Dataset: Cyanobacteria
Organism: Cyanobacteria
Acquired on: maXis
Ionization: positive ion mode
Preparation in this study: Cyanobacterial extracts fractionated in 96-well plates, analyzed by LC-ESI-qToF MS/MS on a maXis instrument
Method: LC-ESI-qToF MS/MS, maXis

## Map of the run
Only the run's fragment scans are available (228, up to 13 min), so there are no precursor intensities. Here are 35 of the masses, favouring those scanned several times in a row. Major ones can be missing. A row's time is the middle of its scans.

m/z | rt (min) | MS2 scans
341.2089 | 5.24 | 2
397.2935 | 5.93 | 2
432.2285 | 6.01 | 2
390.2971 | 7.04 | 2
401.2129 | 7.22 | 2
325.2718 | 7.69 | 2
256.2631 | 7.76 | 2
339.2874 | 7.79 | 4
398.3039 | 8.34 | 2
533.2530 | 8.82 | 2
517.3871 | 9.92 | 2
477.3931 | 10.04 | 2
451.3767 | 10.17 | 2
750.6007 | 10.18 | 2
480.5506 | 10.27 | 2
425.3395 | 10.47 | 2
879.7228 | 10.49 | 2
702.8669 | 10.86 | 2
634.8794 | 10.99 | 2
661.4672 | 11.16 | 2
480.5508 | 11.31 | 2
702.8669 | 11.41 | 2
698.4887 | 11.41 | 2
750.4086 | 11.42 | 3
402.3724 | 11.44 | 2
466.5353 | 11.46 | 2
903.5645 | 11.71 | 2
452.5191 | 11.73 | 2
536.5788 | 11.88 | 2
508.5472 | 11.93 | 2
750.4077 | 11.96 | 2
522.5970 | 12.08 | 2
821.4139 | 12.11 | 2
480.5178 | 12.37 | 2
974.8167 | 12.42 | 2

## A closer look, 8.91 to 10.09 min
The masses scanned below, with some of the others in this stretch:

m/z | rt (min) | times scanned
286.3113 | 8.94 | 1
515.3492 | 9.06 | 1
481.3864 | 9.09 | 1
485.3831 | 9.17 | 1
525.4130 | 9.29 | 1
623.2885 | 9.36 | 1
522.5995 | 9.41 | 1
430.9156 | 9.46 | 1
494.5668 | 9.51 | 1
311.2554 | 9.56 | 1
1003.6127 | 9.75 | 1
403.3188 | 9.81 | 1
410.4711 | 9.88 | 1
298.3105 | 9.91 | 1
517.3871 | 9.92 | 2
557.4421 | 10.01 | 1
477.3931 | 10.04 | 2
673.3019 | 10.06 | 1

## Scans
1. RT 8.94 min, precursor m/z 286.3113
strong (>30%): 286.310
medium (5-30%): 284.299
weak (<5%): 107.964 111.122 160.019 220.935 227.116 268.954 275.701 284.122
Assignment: Ion formula C18H40NO+; adduct and structure open. A better scan would help confirm this.

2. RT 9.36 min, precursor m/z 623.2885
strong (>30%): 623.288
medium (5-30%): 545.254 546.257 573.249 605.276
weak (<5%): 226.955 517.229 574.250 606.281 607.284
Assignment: Ion C36H39N4O6+, likely [M+H]+ of C36H38N4O6; structure open. A better scan would help confirm this. Estimated probability 0.79.
Assigned peaks:
  545.254 = C34H33N4O3+
  573.249 = C35H33N4O4+
  605.276 = C36H37N4O5+
  623.288 = C36H39N4O6+ (precursor)

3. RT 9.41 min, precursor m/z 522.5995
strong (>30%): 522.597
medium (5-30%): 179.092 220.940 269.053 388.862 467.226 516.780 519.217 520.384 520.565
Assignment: Tentative composition C36H76N+. A better scan would help confirm this.

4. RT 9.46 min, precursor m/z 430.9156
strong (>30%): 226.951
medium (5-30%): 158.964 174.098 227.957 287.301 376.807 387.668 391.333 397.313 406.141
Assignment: Reads as salt cluster ion. A better scan would help confirm this. Estimated probability 0.64.

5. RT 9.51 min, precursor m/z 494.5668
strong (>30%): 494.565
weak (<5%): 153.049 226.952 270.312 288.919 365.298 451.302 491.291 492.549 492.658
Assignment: Tentative composition C34H72N+. A better scan would help confirm this.

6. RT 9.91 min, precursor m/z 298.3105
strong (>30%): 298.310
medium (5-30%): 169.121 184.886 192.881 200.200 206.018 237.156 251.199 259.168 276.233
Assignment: Tentative composition C19H40NO+.

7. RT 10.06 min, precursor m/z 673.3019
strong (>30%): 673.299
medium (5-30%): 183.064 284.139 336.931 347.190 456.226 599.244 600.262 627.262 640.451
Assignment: Ion C38H42N4NaO6+, likely [M+Na]+ of C38H42N4O6; structure open. A better scan would help confirm this. Estimated probability 0.80.
Assigned peaks:
  627.262 = C36H36N4NaO5+
  673.299 = C38H42N4NaO6+ (precursor)

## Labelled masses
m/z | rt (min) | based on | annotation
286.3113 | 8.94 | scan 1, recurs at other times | probably C18H40NO+ (perhaps background, or a peak's tail)
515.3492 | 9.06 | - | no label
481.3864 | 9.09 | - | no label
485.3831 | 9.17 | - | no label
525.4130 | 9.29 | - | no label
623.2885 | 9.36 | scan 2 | probably C36H38N4O6 [M+H]+
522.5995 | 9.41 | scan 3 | tentatively C36H76N+
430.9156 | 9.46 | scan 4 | probably a salt cluster ion
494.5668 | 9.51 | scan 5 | tentatively C34H72N+
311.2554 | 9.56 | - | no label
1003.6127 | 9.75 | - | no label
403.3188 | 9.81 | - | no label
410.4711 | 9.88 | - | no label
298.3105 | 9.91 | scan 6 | tentatively C19H40NO+
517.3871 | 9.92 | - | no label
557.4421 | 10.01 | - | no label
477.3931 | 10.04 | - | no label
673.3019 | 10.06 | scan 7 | probably C38H42N4O6 [M+Na]+